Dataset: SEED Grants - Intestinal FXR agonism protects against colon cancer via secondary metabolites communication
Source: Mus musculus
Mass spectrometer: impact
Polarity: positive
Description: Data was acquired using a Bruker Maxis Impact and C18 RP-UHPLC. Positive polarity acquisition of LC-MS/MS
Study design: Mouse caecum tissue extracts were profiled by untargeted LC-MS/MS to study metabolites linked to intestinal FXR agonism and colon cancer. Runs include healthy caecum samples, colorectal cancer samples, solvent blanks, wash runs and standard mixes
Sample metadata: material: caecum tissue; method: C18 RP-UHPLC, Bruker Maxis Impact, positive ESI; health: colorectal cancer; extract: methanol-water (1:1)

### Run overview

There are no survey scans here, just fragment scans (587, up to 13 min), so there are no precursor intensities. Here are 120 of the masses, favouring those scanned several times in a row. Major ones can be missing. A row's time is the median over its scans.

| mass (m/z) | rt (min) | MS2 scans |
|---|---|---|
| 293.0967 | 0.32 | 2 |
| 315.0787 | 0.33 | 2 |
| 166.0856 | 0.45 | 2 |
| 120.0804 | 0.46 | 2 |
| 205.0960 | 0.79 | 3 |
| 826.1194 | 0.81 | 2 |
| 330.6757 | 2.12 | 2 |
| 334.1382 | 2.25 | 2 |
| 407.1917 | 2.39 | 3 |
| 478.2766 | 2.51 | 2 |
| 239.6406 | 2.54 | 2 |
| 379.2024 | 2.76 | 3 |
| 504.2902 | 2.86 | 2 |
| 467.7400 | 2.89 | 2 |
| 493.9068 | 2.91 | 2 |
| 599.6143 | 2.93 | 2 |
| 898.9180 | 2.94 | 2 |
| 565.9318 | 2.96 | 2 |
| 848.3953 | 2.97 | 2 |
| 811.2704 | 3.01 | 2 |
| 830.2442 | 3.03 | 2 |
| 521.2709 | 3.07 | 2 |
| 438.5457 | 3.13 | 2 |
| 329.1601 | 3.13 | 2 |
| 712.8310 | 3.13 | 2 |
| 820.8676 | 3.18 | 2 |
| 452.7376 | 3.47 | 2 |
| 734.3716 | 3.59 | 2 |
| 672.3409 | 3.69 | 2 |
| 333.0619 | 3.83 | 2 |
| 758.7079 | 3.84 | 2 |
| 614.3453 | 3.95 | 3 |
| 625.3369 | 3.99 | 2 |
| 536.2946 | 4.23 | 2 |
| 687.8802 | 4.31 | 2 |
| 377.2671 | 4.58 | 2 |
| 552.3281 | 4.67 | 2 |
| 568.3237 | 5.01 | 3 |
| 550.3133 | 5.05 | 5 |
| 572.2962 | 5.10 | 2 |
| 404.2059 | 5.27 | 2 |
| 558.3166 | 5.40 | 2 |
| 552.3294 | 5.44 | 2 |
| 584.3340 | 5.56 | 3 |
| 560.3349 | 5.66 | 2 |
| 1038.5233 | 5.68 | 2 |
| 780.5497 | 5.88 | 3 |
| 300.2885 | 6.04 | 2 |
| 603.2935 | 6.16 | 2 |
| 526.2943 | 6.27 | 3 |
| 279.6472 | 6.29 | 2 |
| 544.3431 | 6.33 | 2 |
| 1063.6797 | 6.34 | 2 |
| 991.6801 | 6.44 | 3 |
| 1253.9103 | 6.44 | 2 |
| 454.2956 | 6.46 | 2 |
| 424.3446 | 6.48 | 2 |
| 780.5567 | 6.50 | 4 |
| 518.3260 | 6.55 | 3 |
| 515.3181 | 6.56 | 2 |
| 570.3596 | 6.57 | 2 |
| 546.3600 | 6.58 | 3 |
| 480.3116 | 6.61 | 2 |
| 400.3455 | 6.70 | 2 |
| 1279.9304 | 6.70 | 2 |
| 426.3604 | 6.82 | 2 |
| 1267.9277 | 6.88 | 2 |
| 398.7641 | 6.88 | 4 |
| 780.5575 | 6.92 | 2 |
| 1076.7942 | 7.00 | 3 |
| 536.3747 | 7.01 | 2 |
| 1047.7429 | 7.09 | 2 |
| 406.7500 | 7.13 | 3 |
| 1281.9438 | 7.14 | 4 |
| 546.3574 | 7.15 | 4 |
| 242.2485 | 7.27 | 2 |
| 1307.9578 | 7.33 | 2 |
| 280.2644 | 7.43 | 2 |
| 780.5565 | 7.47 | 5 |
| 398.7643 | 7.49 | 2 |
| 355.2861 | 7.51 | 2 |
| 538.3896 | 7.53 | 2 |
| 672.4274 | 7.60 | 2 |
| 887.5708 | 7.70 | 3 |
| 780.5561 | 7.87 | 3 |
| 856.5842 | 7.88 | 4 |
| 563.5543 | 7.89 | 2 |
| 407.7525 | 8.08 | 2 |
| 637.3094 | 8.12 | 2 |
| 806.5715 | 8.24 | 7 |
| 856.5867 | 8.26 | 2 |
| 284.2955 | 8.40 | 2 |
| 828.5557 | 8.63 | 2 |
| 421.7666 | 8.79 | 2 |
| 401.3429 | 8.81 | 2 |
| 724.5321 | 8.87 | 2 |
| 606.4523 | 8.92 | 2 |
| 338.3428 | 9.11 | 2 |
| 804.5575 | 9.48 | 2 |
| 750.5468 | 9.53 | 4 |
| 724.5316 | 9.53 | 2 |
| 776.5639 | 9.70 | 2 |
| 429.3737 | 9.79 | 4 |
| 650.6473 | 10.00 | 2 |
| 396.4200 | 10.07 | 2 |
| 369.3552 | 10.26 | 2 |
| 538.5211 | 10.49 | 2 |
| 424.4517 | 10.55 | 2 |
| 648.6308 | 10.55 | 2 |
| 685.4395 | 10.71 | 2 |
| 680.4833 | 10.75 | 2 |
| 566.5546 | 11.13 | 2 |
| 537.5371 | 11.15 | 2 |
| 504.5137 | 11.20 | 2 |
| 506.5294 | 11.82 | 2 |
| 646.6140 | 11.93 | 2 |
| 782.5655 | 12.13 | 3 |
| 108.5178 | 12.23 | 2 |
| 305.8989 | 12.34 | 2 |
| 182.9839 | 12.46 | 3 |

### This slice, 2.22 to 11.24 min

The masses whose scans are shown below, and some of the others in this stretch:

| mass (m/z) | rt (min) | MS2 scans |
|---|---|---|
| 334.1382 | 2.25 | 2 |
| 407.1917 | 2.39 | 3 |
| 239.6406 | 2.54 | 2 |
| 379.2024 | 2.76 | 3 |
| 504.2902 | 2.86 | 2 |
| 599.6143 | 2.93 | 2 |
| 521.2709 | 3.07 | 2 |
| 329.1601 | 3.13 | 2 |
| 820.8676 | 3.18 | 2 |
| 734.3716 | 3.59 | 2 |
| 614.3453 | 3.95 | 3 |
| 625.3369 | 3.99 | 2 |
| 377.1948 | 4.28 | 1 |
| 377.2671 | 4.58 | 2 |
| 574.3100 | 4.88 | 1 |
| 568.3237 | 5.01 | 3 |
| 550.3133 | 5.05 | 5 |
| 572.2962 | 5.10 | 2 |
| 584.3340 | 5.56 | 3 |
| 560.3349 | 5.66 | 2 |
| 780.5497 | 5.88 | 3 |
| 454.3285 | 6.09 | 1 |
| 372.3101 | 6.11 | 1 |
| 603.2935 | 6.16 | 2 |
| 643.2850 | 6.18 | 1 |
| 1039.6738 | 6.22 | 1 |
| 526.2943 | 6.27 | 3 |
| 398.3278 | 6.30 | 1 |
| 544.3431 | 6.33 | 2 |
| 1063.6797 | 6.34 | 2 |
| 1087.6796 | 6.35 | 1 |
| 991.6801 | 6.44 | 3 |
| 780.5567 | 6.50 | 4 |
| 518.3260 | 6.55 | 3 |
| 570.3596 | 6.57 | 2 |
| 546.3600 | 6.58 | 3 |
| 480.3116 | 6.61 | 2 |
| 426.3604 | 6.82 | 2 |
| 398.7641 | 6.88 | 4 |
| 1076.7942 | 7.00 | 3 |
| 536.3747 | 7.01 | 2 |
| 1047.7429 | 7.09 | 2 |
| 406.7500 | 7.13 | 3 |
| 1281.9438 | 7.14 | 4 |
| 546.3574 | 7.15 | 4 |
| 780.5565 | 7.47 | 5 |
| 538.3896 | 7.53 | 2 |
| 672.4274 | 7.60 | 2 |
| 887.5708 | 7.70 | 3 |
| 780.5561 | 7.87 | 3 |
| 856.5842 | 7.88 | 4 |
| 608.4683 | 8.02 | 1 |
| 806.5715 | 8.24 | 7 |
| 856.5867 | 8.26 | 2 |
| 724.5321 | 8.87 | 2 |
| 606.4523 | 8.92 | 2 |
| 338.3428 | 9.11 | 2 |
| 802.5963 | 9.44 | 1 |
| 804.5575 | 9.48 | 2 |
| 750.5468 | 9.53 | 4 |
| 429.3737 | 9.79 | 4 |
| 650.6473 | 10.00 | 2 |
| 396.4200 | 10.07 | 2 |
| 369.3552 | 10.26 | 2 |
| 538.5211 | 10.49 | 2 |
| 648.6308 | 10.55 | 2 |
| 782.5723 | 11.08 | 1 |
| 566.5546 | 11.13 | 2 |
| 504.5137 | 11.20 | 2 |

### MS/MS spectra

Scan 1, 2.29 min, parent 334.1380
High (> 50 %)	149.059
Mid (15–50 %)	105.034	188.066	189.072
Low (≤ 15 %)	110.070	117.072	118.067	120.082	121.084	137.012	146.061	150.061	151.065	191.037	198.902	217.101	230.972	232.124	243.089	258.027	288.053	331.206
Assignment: Ion formula probably C16H20N3O5+. A better scan would help confirm this. Confidence 0.75.
Fragment ions:
105.034 C7H5O+
110.070 C5H8N3+
118.067 C8H8N+
120.082 C8H10N+
146.061 C9H8NO+ loss of C7H12N2O4
149.059 C9H9O2+ loss of C7H11N3O3
188.066 C6H10N3O4+ loss of C10H10O

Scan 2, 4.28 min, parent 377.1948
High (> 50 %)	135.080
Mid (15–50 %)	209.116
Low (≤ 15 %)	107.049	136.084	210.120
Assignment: Likely Bisphenol A bis(2,3-dihydroxypropyl) ether, CC(C)(c1ccc(OCC(O)CO)cc1)c1ccc(OCC(O)CO)cc1 (C21H28O6, [M+H]+). Confidence 0.85. Likely class: Benzene and substituted derivatives.
Ranked candidates for C21H28O6 [M+H]+:
Bisphenol A bis(2,3-dihydroxypropyl) ether, CC(C)(c1ccc(OCC(O)CO)cc1)c1ccc(OCC(O)CO)cc1, p=0.85
something else, p=0.15
Fragment ions:
107.049 C7H7O+
135.080 C9H11O+
209.116 C12H17O3+ (*C(C)(C)c1ccc(OCC(O)CO)cc1)

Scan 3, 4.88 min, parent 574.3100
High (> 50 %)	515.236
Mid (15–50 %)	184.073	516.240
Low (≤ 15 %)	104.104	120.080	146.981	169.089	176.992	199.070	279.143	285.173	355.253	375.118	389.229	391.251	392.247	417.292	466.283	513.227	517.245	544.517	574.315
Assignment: Tentatively the lipid PC 18:1;O (C26H50NO9P, [M+Na]+). Confidence 0.80.
Fragment ions:
120.080 C8H10N+
146.981 C2H5NaO4P+
176.992 C3H7NaO5P+
375.118 C14H25NaO8P+ loss of C12H25NO
515.236 C23H41NaO9P+ loss of C3H9N
574.315 C26H50NNaO9P+ precursor

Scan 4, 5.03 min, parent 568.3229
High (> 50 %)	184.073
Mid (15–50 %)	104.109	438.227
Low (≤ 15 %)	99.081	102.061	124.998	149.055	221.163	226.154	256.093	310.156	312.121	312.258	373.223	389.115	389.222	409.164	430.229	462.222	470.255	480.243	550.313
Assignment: Likely formula C26H50NO10P ([M+H]+, ion C26H51NO10P+). Confidence 0.75. Likely class: Glycerophospholipids. A better scan would help confirm this.
Fragment ions:
99.081 C6H11O+
124.998 C2H6O4P+
226.154 C9H25NO3P+
256.093 C8H19NO6P+
373.223 C19H33O7+ loss of C7H18NO3P
389.222 C23H34O3P+
409.164 C17H30O9P+ loss of C9H21NO
438.227 C19H37NO8P+ loss of C7H14O2
470.255 C20H41NO9P+ loss of C6H10O
550.313 C26H49NO9P+ loss of H2O

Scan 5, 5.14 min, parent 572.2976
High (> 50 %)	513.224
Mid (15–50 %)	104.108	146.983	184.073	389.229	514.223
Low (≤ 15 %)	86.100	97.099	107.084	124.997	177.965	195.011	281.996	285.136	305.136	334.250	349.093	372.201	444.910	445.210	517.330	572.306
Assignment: Ion formula probably C26H48NNaO9P+. This ion alone may not settle the call. Confidence 0.62.
Fragment ions:
104.108 C5H14NO+
513.224 C23H39NaO9P+ loss of C3H9N
514.223 C22H38NNaO9P+ loss of C4H10

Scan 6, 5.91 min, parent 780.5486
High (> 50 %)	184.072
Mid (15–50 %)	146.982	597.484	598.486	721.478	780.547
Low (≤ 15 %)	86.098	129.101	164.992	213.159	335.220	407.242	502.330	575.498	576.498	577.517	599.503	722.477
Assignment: Ion formula probably C42H80NNaO8P+. Confidence 0.62. Likely class: Glycerophospholipids.
Fragment ions:
146.982 C2H5NaO4P+
164.992 C2H7NaO5P+
721.478 C39H71NaO8P+ loss of C3H9N
722.477 C38H70NNaO8P+ loss of C4H10
780.547 C42H80NNaO8P+ precursor

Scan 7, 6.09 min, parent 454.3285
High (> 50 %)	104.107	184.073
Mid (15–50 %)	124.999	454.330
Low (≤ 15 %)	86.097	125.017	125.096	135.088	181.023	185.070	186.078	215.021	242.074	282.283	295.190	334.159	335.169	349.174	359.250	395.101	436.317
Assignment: Probably LPC O-14:0, C22H48NO6P, as [M+H]+. Confidence 0.73.
Fragment ions:
86.097 C5H12N+
104.107 C5H14NO+
124.999 C2H6O4P+
436.317 C22H47NO5P+ loss of H2O
454.330 C22H49NO6P+ precursor

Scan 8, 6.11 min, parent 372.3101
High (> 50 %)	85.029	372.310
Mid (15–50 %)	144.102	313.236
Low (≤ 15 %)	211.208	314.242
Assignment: Ion formula probably C21H42NO4+. A better scan would help confirm this. Confidence 0.77.
Fragment ions:
85.029 C4H5O2+
144.102 C7H14NO2+
211.208 C14H27O+ loss of C7H15NO3
313.236 C18H33O4+ loss of C3H9N
372.310 C21H42NO4+ precursor

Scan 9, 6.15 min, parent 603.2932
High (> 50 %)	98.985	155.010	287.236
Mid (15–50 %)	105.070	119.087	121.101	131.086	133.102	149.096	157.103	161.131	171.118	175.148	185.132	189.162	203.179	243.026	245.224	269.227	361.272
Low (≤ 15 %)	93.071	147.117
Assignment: Ion formula probably C29H48O11P+. Confidence 0.69.
Fragment ions:
93.071 C7H9+
98.985 H4O4P+
105.070 C8H9+
119.087 C9H11+
121.101 C9H13+
131.086 C10H11+
133.102 C10H13+
147.117 C11H15+
149.096 C10H13O+
155.010 C3H8O5P+
157.103 C12H13+
161.131 C12H17+
171.118 C13H15+
175.148 C13H19+
185.132 C14H17+
189.162 C14H21+
203.179 C15H23+
245.224 C18H29+
269.227 C20H29+
287.236 C20H31O+
361.272 C23H37O3+

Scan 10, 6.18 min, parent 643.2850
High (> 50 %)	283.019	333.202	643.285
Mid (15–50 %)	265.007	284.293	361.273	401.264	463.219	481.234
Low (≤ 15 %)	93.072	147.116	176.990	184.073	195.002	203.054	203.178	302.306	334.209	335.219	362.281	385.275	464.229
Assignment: Probably LPI 20:4, C29H49O12P, as [M+Na]+. A better scan would help confirm this. Confidence 0.72.
Fragment ions:
195.002 C3H9NaO6P+
333.202 C18H30NaO4+
481.234 C23H39NaO7P+ loss of C6H10O5
643.285 C29H49NaO12P+ precursor

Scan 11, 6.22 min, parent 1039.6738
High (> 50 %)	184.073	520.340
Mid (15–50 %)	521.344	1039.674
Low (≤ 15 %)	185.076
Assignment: Ion formula probably C52H101N2O14P2+. Confidence 0.78. Likely class: Glycerophospholipids.

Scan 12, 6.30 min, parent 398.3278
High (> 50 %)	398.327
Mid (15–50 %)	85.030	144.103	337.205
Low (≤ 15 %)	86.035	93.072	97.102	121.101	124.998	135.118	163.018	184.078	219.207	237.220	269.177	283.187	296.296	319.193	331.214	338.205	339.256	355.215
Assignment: Ion formula probably C23H44NO4+. Confidence 0.54.
Fragment ions:
85.030 C4H5O2+
97.102 C7H13+
121.101 C9H13+
135.118 C10H15+
144.103 C7H14NO2+
237.220 C16H29O+ loss of C7H15NO3
269.177 C15H25O4+ loss of C8H19N
283.187 C16H27O4+ loss of C7H17N
296.296 C19H38NO+ loss of C4H6O3
339.256 C20H35O4+ loss of C3H9N
398.327 C23H44NO4+ precursor

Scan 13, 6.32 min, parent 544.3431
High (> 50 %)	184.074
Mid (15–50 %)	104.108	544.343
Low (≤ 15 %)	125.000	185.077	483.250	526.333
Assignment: Probably LPC 20:4, C28H50NO7P, as [M+H]+. Confidence 0.89.
Fragment ions:
104.108 C5H14NO+
125.000 C2H6O4P+
526.333 C28H49NO6P+ loss of H2O
544.343 C28H51NO7P+ precursor

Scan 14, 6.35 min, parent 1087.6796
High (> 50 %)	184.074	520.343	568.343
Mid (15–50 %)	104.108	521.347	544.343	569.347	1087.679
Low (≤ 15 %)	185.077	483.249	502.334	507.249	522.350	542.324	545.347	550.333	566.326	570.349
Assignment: Appears at about the same time as scan 13, and together they fit one molecule, C28H50NO7P, as [M+H]+ there and [2M+H]+ here. That would make the ion C56H101N2O14P2+.

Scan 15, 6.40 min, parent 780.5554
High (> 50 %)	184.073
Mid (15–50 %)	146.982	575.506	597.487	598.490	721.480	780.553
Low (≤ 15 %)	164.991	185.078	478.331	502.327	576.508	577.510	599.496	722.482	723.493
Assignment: Ion formula probably C42H80NNaO8P+. Confidence 0.62. Likely class: Glycerophospholipids.
Fragment ions:
146.982 C2H5NaO4P+
164.991 C2H7NaO5P+
721.480 C39H71NaO8P+ loss of C3H9N
723.493 C39H73NaO8P+ loss of C3H7N
780.553 C42H80NNaO8P+ precursor

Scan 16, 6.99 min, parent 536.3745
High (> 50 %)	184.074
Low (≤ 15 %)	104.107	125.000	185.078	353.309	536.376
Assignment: Tentatively the lipid LPC 19:1 (C27H54NO7P, [M+H]+). Confidence 0.54.
Fragment ions:
104.107 C5H14NO+
125.000 C2H6O4P+
536.376 C27H55NO7P+ precursor

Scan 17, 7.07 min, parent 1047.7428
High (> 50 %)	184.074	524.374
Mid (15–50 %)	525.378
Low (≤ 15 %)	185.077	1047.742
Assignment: Ion formula probably C52H109N2O14P2+. Confidence 0.80. Likely class: Glycerophospholipids.

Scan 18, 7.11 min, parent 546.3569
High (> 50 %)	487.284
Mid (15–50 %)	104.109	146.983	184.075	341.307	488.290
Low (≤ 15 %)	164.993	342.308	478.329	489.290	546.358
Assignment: Tentatively the lipid LPC 18:0 (C26H54NO7P, [M+Na]+). Confidence 0.53.
Fragment ions:
341.307 C21H41O3+
487.284 C23H45NaO7P+ loss of C3H9N
546.358 C26H54NNaO7P+ precursor

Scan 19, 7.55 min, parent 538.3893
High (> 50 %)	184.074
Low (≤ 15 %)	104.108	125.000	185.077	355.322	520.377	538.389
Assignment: Probably LPC 19:0, C27H56NO7P, as [M+H]+. Confidence 0.84.
Fragment ions:
104.108 C5H14NO+
125.000 C2H6O4P+
520.377 C27H55NO6P+ loss of H2O
538.389 C27H57NO7P+ precursor

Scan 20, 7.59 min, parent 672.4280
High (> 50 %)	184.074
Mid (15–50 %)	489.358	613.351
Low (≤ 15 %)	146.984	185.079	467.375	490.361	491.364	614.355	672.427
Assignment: Ion formula probably C33H64NNaO9P+. Confidence 0.63.
Fragment ions:
613.351 C30H55NaO9P+ loss of C3H9N
672.427 C33H64NNaO9P+ precursor

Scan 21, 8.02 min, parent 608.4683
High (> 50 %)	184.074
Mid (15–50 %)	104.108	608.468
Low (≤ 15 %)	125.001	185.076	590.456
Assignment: Probably LPC 24:0, C32H66NO7P, as [M+H]+. A better scan would help confirm this. Confidence 0.75.
Fragment ions:
104.108 C5H14NO+
125.001 C2H6O4P+
590.456 C32H65NO6P+ loss of H2O
608.468 C32H67NO7P+ precursor

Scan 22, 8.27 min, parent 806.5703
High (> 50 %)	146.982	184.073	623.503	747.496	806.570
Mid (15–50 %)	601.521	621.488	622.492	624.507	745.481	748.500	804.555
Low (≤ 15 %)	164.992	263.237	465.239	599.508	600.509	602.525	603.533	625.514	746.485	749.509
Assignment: Ion formula probably C44H82NNaO8P+. Confidence 0.74. Likely class: Glycerophospholipids.
Fragment ions:
146.982 C2H5NaO4P+
164.992 C2H7NaO5P+
465.239 C23H39NaO6P+
747.496 C41H73NaO8P+ loss of C3H9N
749.509 C41H75NaO8P+ loss of C3H7N
806.570 C44H82NNaO8P+ precursor

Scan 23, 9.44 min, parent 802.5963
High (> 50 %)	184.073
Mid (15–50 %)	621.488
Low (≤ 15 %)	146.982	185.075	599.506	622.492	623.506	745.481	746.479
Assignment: Probably PC 36:2;O, C44H84NO9P, as [M+H]+. Confidence 0.90.

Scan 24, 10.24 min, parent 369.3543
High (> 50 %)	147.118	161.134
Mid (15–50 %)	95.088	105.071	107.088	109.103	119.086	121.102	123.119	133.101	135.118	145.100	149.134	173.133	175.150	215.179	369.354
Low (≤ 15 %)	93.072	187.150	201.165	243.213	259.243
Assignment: Likely formula C27H48O2 ([M+H-2H2O]+, ion C27H45+). Confidence 0.84. Likely class: Steroids and steroid derivatives.
Ranked candidates for C27H48O2 [M+H-2H2O]+:
5-beta-cholestan-3-beta,6-beta-diol, CC(C)CCCC(C)C1CCC2C3CC(O)C4CC(O)CCC4(C)C3CCC12C, p=0.13
CC(C)CCCC(C)C1CCC2C3CCC4CC(O)CC(O)C4(C)C3CCC12C, p=0.06
5beta-cholestane-3alpha,7alpha-diol, CC(C)CCCC(C)C1CCC2C3C(O)CC4CC(O)CCC4(C)C3CCC12C, p=0.05
5alpha-Hydroxycholesterol, CC(C)CCCC(C)C1CCC2C3CCC4(O)CC(O)CCC4(C)C3CCC12C, p=0.05
something else, p=0.71
Fragment ions:
105.071 C8H9+
109.103 C8H13+
119.086 C9H11+
121.102 C9H13+
123.119 C9H15+
133.101 C10H13+
135.118 C10H15+
145.100 C11H13+
147.118 C11H15+
161.134 C12H17+
173.133 C13H17+ loss of C14H28
175.150 C13H19+ loss of C14H26
187.150 C14H19+ loss of C13H26
201.165 C15H21+ loss of C12H24
215.179 C16H23+ loss of C11H22
243.213 C18H27+ loss of C9H18
259.243 C19H31+ loss of C8H14
369.354 C27H45+ precursor

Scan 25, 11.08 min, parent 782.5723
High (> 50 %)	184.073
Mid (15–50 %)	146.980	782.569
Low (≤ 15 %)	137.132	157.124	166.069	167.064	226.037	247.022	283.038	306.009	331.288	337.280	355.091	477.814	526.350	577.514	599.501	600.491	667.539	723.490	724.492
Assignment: Ion formula probably C42H82NNaO8P+. This ion alone may not settle the call. Confidence 0.73.
Fragment ions:
723.490 C39H73NaO8P+ loss of C3H9N
782.569 C42H82NNaO8P+ precursor

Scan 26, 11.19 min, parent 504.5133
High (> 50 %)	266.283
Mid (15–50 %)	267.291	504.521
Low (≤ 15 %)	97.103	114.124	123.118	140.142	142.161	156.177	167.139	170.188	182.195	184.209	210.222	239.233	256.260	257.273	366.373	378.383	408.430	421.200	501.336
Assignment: [M+H]+ of C34H65NO; a weak lead is N-[(9Z,12Z)-octadeca-9,12-dienyl]hexadecanamide, CCCCCC=CCC=CCCCCCCCCNC(=O)CCCCCCCCCCCCCCC or something close to it. Confidence 0.56.
Fragment ions:
123.118 C9H15+
140.142 C9H18N+
142.161 C9H20N+
210.222 C14H28N+
256.260 C16H34NO+
266.283 C18H36N+
366.373 C24H48NO+ loss of C10H18

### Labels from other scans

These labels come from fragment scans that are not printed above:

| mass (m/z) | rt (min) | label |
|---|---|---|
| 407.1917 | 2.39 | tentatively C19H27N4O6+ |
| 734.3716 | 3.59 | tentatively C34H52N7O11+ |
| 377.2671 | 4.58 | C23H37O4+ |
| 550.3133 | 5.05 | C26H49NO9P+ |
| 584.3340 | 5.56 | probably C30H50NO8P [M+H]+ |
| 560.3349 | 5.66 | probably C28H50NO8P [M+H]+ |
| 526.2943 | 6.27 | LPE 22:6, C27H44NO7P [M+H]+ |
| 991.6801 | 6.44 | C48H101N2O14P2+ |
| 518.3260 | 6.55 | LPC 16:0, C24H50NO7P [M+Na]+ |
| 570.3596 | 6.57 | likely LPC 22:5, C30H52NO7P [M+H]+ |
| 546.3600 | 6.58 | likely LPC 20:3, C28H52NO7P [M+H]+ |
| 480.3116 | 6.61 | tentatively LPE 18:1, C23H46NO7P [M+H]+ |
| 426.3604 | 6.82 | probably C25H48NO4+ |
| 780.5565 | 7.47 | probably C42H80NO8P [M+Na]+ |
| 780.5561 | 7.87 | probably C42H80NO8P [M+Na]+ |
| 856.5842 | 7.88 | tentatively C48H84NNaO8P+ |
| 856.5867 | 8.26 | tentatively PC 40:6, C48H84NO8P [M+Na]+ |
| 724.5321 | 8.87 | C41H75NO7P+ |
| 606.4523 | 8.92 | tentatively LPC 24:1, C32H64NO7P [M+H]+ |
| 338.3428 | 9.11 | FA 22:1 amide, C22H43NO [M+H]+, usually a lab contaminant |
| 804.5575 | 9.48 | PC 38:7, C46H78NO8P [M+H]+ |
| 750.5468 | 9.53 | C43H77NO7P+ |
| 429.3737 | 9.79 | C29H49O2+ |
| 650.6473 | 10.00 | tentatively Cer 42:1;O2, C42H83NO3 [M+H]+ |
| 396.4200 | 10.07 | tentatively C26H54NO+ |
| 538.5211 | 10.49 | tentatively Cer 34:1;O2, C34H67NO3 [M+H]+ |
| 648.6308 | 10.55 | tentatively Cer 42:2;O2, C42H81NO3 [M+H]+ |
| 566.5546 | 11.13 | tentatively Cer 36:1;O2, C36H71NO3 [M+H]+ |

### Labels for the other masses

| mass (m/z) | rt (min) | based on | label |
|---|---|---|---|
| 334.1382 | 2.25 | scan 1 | tentatively C16H20N3O5+ |
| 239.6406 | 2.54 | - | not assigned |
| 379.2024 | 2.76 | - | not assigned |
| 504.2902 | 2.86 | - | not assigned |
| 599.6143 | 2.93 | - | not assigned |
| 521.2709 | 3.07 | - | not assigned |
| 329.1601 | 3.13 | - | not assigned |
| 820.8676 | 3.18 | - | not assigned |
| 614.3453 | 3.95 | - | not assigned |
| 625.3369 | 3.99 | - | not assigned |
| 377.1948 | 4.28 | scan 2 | likely Bisphenol A bis(2,3-dihydroxypropyl) ether, C21H28O6 [M+H]+, usually a lab contaminant |
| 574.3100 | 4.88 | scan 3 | tentatively PC 18:1;O, C26H50NO9P [M+Na]+ |
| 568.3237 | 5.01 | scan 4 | probably C26H50NO10P [M+H]+ |
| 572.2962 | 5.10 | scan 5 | tentatively C26H48NNaO9P+ |
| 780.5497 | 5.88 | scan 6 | tentatively C42H80NNaO8P+ |
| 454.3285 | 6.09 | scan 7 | likely LPC O-14:0, C22H48NO6P [M+H]+ |
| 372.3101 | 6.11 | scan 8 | tentatively C21H42NO4+ |
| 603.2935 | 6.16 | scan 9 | tentatively C29H48O11P+ |
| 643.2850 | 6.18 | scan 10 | likely LPI 20:4, C29H49O12P [M+Na]+ |
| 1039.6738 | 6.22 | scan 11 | tentatively C52H101N2O14P2+ |
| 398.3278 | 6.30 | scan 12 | tentatively C23H44NO4+ |
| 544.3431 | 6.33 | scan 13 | likely LPC 20:4, C28H50NO7P [M+H]+ |
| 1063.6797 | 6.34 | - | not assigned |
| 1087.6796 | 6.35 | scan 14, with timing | probably [2M+H]+ of the molecule that gives 544.3431 (likely LPC 20:4) |
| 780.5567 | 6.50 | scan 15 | tentatively C42H80NNaO8P+ |
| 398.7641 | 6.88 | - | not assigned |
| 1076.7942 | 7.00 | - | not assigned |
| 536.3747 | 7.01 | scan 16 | tentatively LPC 19:1, C27H54NO7P [M+H]+ |
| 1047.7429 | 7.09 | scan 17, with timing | probably [2M+H]+ of the molecule that gives 546.3574 (tentatively LPC 18:0) |
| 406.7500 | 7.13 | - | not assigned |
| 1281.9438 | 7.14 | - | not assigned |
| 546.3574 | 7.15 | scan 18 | tentatively LPC 18:0, C26H54NO7P [M+Na]+ |
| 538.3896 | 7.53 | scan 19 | likely LPC 19:0, C27H56NO7P [M+H]+ |
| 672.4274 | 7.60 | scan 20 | tentatively C33H64NNaO9P+ |
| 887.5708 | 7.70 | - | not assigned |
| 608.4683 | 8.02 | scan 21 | likely LPC 24:0, C32H66NO7P [M+H]+ |
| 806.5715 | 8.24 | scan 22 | tentatively C44H82NNaO8P+ |
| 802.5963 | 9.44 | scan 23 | likely PC 36:2;O, C44H84NO9P [M+H]+ |
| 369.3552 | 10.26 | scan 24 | probably C27H48O2 [M+H-2H2O]+ |
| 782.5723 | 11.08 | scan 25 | tentatively C42H82NNaO8P+ |
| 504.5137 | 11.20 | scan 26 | tentatively N-[(9Z,12Z)-octadeca-9,12-dienyl]hexadecanamide or an isomer, C34H65NO [M+H]+ |

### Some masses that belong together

- At 6.33 min, 2 masses probably come from one molecule, likely LPC 20:4 (C28H50NO7P): 544.3431 [M+H]+ and 1087.6796 [2M+H]+.
- At 7.15 min, 2 masses probably come from one molecule, tentatively LPC 18:0 (C26H54NO7P): 546.3574 [M+Na]+ and 1047.7429 [2M+H]+.